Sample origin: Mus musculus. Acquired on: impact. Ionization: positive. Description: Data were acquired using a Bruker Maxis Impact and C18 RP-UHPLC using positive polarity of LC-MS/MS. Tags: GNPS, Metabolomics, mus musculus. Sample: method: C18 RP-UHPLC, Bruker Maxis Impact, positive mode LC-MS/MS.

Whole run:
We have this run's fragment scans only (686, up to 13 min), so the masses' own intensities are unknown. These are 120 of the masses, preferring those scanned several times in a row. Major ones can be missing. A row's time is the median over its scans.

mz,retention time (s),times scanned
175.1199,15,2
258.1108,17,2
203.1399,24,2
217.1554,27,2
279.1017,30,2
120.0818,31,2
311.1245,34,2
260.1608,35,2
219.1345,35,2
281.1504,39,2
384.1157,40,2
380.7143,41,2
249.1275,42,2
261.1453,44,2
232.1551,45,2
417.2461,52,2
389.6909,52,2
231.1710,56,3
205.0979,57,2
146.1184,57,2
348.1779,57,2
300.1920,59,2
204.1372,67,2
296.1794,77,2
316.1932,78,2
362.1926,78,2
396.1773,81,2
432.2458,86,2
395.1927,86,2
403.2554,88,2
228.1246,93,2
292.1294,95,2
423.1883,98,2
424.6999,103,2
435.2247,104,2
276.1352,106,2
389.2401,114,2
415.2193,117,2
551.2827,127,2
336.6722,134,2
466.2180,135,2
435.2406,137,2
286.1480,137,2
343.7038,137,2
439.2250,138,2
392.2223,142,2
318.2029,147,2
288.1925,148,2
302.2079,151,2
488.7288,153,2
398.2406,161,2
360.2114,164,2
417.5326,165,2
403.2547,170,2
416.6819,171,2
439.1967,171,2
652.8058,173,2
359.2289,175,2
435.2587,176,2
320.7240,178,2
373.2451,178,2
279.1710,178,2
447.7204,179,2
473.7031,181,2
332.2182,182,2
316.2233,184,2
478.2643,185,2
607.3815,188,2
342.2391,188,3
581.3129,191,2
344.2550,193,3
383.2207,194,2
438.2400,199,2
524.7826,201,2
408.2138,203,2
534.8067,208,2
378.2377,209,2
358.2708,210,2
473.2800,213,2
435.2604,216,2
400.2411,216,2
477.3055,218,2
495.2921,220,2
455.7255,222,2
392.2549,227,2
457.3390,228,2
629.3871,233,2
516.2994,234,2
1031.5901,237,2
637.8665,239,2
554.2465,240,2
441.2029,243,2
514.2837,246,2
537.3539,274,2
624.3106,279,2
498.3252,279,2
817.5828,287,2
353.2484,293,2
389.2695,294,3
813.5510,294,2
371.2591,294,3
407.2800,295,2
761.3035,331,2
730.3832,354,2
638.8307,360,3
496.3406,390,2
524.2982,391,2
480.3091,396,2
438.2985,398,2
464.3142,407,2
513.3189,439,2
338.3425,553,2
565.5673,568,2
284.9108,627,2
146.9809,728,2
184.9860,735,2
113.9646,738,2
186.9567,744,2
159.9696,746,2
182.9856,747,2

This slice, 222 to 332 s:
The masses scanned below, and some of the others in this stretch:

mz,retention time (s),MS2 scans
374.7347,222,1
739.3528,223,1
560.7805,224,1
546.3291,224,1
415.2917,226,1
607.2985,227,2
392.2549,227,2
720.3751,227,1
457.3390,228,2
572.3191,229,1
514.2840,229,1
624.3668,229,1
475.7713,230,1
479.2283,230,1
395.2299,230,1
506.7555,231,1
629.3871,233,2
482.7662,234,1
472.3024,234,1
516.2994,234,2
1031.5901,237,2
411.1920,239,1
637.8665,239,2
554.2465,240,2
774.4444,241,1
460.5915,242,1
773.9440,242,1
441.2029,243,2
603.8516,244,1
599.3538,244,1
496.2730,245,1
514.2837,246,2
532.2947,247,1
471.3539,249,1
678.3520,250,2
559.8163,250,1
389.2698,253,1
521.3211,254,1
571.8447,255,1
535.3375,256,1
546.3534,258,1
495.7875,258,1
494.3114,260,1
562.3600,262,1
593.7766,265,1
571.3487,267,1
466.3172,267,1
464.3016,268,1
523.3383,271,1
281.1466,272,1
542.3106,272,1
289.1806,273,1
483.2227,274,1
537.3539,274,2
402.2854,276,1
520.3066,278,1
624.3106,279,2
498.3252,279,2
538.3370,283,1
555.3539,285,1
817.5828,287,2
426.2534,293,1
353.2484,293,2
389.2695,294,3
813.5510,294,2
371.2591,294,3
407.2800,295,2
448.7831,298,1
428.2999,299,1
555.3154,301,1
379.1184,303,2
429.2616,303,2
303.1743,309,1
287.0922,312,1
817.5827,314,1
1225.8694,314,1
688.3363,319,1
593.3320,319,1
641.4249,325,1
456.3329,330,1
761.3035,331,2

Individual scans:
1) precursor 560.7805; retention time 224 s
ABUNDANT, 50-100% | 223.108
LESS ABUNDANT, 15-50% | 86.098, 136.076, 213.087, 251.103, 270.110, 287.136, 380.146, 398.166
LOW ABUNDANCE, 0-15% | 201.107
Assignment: No confident formula. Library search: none.

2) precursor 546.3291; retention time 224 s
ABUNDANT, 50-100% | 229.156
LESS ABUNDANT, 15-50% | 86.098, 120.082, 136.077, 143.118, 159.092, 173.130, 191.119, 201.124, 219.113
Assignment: Likely formula C28H43N5O6 ([M+H]+, ion C28H44N5O6+). Confidence 0.83. Likely class: Polypeptides.

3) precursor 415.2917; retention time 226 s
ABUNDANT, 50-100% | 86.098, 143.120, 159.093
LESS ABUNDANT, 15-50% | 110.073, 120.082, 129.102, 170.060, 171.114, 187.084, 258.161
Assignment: Likely formula C20H38N4O5 ([M+H]+, ion C20H39N4O5+). Confidence 0.75.

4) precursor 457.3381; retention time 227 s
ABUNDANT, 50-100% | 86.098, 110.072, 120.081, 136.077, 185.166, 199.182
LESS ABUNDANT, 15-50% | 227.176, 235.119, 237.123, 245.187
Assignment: Likely formula C23H44N4O5 ([M+H]+, ion C23H45N4O5+). Confidence 0.87.

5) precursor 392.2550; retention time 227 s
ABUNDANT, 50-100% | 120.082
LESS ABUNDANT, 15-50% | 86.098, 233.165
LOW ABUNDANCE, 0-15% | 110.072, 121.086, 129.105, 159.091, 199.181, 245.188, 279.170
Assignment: [M+H]+ of C21H33N3O4; a weak lead is Phe-Leu-Ile, CCC(C)C(NC(=O)C(CC(C)C)NC(=O)C(N)Cc1ccccc1)C(=O)O or something close to it. Confidence 0.52.

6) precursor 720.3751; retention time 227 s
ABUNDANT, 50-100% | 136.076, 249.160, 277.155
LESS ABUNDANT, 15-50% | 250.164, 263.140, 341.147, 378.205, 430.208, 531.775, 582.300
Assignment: No confident formula. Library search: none.

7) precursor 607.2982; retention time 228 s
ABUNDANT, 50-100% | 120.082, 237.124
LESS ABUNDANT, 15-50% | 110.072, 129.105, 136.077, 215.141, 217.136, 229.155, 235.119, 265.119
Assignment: Fragments with one fitting formula: 110.072 C5H8N3+. Often a marker: 110.072 (histidine immonium); isomers are possible. No confident formula. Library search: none.

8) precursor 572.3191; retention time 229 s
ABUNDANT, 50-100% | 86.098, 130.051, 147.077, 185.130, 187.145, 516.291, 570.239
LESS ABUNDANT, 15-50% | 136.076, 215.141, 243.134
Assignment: Fragments with one fitting formula: 147.077 C5H11N2O3+, 130.051 C5H8NO3+. No confident formula. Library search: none.

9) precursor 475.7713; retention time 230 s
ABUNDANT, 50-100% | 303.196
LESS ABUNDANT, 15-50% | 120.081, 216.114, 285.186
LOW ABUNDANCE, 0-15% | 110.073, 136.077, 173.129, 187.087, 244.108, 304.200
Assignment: Fragments with one fitting formula: 173.129 C8H17N2O2+. No confident formula. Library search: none.

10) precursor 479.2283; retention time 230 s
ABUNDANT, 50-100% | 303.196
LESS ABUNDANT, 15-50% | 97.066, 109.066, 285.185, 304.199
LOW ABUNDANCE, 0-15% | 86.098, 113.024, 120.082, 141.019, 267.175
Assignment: Likely formula C25H34O9 ([M+H]+, ion C25H35O9+). Confidence 0.96.
Structure candidates for C25H34O9 [M+H]+, most likely first: 4-Hadg, CC12CCC3C(CCC4=C(OC5OC(C(=O)O)C(O)C(O)C5O)C(=O)CCC43C)C1CCC2=O 0.07; CC12CCC(=O)C=C1CCC1C2CCC2(C)C(OC3OC(C(=O)O)C(O)C(O)C3O)C(=O)CC12 (in silico) 0.03; not listed 0.90

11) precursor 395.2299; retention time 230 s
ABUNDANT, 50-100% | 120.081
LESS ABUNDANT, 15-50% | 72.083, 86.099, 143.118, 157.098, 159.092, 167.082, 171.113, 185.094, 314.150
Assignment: Fragments with one fitting formula: 159.092 C10H11N2+, 157.098 C7H13N2O2+. Often a marker: 159.092 (tryptophan immonium); isomers are possible. No confident formula. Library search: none.

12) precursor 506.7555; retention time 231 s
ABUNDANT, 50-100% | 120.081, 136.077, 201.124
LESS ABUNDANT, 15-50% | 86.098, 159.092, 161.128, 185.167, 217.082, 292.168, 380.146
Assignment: Fragments with one fitting formula: 159.092 C10H11N2+. Often a marker: 159.092 (tryptophan immonium); isomers are possible. No confident formula. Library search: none.

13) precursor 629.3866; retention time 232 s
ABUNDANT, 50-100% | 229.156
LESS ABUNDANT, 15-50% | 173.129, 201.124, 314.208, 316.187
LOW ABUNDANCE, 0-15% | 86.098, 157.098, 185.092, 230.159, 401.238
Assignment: Likely formula C29H52N6O9 ([M+H]+, ion C29H53N6O9+). Confidence 0.73.

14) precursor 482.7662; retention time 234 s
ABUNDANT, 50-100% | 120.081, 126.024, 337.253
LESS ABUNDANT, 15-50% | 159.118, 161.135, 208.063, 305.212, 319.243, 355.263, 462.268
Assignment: Fragments with one fitting formula: 159.118 C12H15+. No confident formula. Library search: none.

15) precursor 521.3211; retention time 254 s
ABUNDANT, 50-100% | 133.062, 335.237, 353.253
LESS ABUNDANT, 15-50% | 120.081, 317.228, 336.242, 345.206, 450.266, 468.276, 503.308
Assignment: No confident formula. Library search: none.

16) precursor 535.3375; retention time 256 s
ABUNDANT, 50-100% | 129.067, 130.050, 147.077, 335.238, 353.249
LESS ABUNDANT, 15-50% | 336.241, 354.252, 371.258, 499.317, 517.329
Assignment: Level 3: related to the [M+H]+ ion of Gln-aMCA, CC(CCC(=O)NC(CCC(N)=O)C(=O)O)C1CCC2C3C(O)C(O)C4CC(O)CCC4(C)C3CCC12C, with -H2 (-2.0157 Da). Formula C29H46N2O7, [M+H]+. Treat the relationship as a lead only.

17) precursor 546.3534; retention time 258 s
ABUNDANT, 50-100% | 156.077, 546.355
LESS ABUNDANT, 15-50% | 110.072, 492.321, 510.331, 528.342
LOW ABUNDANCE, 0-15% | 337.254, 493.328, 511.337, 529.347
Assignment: [M+H]+ of C30H47N3O6; best candidate, uncertain: His-CA, CC(CCC(=O)NC(Cc1cnc[nH]1)C(=O)O)C1CCC2C3C(O)CC4CC(O)CCC4(C)C3CC(O)C12C. Confidence 0.51. Likely class: Steroids and steroid derivatives.
Structure candidates for C30H47N3O6 [M+H]+, most likely first: His-CA, CC(CCC(=O)NC(Cc1cnc[nH]1)C(=O)O)C1CCC2C3C(O)CC4CC(O)CCC4(C)C3CC(O)C12C 0.51; not listed 0.49

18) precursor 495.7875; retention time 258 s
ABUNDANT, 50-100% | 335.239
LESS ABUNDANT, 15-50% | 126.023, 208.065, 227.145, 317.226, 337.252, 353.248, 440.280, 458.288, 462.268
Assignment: No confident formula. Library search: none.

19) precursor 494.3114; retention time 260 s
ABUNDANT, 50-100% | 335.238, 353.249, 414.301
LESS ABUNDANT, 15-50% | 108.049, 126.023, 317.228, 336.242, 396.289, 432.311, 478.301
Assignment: Ion formula probably C27H44NO7+. Confidence 0.88.

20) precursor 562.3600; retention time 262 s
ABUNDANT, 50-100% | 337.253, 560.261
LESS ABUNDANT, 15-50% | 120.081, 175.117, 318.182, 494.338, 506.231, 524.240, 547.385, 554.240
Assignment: Composition C29H48N5O6+; not identified further. This scan alone may not settle the call.

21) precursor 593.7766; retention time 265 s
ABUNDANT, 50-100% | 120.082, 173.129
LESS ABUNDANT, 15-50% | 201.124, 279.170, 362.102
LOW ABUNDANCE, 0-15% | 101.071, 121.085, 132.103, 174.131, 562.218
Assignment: Fragments with one fitting formula: 132.103 C6H14NO2+, 101.071 C4H9N2O+. No confident formula. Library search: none.

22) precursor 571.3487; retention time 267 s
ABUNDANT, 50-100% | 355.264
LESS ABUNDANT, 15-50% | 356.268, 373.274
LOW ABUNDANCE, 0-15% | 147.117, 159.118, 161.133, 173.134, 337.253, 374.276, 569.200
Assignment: Composition C30H51O10+; not identified further. This scan alone may not settle the call. Some main peaks are unassigned, so the spectrum may be mixed.

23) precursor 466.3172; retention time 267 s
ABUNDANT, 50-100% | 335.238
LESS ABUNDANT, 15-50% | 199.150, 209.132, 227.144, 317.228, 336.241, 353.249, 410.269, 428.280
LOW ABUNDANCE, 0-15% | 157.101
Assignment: Composition C26H44NO6+; not identified further. Confidence 0.99. Likely class: Steroids and steroid derivatives.

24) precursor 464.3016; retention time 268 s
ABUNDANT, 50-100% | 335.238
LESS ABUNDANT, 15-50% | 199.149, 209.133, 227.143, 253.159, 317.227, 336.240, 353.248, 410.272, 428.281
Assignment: Likely formula C26H41NO6 ([M+H]+, ion C26H42NO6+). Confidence 0.95.
Structure candidates for C26H41NO6 [M+H]+, most likely first: 7-oxo-glycodeoxycholate, CC(CCC(=O)NCC(=O)O)C1CCC2C3C(=O)CC4CC(O)CCC4(C)C3CC(O)C12C 0.50; not listed 0.50

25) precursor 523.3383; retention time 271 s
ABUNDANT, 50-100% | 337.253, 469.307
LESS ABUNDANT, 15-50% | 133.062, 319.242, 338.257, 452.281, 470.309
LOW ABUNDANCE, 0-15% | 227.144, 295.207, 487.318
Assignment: Asn-CA, C28H46N2O7, [M+H]+, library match (level 2). SMILES C(CC(N)=O)(NC(=O)CCC(C)C1CCC2C3C(O)CC4CC(O)CCC4(C)C3CC(O)C12C)C(=O)O

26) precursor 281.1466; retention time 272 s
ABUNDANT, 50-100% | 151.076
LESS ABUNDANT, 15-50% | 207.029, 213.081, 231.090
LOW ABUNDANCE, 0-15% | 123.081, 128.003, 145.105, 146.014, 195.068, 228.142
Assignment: Fragments with one fitting formula: 123.081 C8H11O+. No confident formula. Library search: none.

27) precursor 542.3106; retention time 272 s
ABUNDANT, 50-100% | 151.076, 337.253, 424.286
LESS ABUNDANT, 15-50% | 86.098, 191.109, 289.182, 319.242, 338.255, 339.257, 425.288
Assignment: Composition C29H45NNaO7+; not identified further. This ion alone may not settle the call. Confidence 0.98.

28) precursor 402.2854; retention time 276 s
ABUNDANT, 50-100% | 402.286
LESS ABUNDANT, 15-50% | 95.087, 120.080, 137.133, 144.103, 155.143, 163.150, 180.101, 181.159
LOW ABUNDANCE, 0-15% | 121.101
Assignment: Ion formula probably C21H40NO6+. Confidence 0.88.

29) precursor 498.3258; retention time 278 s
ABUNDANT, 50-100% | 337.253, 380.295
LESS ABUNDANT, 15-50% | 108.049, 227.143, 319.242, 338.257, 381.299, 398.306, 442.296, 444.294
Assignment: Neutral losses: 3 H2O to 444.294. [M+H]+ of C27H47NO5S, probably CC(CCC(=O)NCCS(C)=O)C1CCC2C3C(O)CC4CC(O)CCC4(C)C3CC(O)C12C. Confidence 0.74.
Structure candidates for C27H47NO5S [M+H]+, most likely first: CC(CCC(=O)NCCS(C)=O)C1CCC2C3C(O)CC4CC(O)CCC4(C)C3CC(O)C12C 0.74; not listed 0.26

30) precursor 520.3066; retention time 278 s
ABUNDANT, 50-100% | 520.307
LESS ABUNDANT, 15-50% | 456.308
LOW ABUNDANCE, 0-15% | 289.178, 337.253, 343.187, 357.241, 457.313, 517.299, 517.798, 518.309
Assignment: Comes out with scan 29, and together they fit one molecule, C27H47NO5S, as [M+H]+ there and [M+Na]+ here. That would make the ion C27H47NNaO5S+.

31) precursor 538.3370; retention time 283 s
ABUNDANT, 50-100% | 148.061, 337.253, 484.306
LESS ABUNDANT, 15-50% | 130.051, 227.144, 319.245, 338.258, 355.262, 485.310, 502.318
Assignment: [M+H]+ of Glu-CA (C29H47NO8); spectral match. CC(CCC(=O)NC(CCC(=O)O)C(=O)O)C1CCC2C3C(O)CC4CC(O)CCC4(C)C3CC(O)C12C

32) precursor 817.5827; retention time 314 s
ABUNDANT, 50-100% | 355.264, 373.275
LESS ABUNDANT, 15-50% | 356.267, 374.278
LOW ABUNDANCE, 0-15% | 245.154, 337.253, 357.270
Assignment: Composition C48H81O10+; not identified further. Confidence 1.00.

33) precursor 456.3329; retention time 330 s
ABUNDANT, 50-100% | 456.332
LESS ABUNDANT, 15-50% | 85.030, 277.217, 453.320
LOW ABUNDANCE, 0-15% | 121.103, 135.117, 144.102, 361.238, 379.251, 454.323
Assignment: [M+H]+ of CAR 18:2;O2, C25H45NO6 (rule-based lipid annotation). Only the carbons, unsaturation and extra oxygens of the chain are known.

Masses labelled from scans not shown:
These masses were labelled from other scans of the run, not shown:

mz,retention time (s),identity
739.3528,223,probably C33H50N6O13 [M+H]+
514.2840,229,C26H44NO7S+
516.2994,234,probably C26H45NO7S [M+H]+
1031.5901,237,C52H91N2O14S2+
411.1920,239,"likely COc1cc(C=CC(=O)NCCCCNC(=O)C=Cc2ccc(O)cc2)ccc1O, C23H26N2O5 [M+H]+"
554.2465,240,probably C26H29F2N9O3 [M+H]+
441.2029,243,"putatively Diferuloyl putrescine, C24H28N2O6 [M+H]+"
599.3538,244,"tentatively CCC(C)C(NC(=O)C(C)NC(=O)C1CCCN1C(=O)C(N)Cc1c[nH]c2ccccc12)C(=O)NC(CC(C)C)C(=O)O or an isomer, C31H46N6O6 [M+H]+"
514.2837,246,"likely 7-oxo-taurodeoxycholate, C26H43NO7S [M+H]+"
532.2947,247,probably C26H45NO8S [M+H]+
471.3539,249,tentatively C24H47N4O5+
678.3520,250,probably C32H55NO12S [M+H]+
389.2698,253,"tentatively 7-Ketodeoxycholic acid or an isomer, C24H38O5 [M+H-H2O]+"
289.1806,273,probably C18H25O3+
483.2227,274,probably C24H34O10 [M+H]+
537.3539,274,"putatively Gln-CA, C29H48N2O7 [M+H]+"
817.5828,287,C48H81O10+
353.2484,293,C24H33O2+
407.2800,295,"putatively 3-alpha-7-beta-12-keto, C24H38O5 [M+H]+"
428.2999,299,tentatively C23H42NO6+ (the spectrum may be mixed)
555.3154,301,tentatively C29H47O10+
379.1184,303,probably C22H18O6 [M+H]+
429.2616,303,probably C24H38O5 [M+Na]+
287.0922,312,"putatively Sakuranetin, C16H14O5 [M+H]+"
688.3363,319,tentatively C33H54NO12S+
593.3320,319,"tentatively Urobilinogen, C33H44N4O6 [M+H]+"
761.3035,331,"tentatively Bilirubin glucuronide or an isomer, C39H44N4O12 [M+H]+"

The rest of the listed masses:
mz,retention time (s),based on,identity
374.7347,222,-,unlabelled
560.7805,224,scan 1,unlabelled
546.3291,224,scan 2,probably C28H43N5O6 [M+H]+
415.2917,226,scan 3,probably C20H38N4O5 [M+H]+
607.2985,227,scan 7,unlabelled
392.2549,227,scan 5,"tentatively Phe-Leu-Ile or an isomer, C21H33N3O4 [M+H]+"
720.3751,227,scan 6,unlabelled
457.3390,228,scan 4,probably C23H44N4O5 [M+H]+
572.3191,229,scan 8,unlabelled
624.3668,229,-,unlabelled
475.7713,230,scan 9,unlabelled
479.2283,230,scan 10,probably C25H34O9 [M+H]+
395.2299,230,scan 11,unlabelled
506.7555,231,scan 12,unlabelled
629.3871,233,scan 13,probably C29H52N6O9 [M+H]+
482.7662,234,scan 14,unlabelled
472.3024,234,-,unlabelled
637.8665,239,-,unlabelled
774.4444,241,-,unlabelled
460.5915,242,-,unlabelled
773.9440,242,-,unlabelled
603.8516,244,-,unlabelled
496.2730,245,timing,probably [M+H-H2O]+ of the molecule that gives 514.2837 (likely 7-oxo-taurodeoxycholate)
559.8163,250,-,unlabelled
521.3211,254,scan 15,unlabelled
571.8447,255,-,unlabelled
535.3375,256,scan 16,probably C29H46N2O7 [M+H]+
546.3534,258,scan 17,"tentatively His-CA, C30H47N3O6 [M+H]+"
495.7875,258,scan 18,unlabelled
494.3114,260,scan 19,tentatively C27H44NO7+
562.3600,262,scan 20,probably C29H48N5O6+
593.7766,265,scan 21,unlabelled
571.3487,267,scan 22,probably C30H51O10+ (the spectrum may be mixed)
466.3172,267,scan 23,C26H44NO6+
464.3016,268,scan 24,probably C26H41NO6 [M+H]+
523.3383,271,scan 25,"putatively Asn-CA, C28H46N2O7 [M+H]+"
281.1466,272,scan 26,unlabelled
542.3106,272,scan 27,probably C29H45NNaO7+
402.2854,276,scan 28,tentatively C21H40NO6+
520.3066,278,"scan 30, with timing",probably [M+Na]+ of the molecule that gives 498.3252 (C27H47NO5S)
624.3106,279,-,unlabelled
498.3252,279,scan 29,"likely CC(CCC(=O)NCCS(C)=O)C1CCC2C3C(O)CC4CC(O)CCC4(C)C3CC(O)C12C, C27H47NO5S [M+H]+"
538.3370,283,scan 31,"putatively Glu-CA, C29H47NO8 [M+H]+"
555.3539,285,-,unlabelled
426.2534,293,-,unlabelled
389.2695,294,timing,probably [M+H-H2O]+ of the molecule that gives 407.2800 (putatively 3-alpha-7-beta-12-keto)
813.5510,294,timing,probably [2M+H]+ of the molecule that gives 407.2800 (putatively 3-alpha-7-beta-12-keto)
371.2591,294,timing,probably [M+H-2H2O]+ of the molecule that gives 407.2800 (putatively 3-alpha-7-beta-12-keto)
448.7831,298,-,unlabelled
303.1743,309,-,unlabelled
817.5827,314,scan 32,C48H81O10+
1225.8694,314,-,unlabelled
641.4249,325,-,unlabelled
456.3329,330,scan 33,"CAR 18:2;O2, C25H45NO6 [M+H]+"

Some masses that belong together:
- At 246 s, 2 masses probably come from one molecule, likely 7-oxo-taurodeoxycholate (C26H43NO7S): 514.2837 [M+H]+ and 496.2730 [M+H-H2O]+.
- At 279 s, 2 masses probably come from one molecule, likely CC(CCC(=O)NCCS(C)=O)C1CCC2C3C(O)CC4CC(O)CCC4(C)C3CC(O)C12C (C27H47NO5S): 498.3252 [M+H]+ and 520.3066 [M+Na]+.
- At 295 s, 4 masses probably come from one molecule, putatively 3-alpha-7-beta-12-keto (C24H38O5): 407.2800 [M+H]+, 389.2695 [M+H-H2O]+, 371.2591 [M+H-2H2O]+ and 813.5510 [2M+H]+.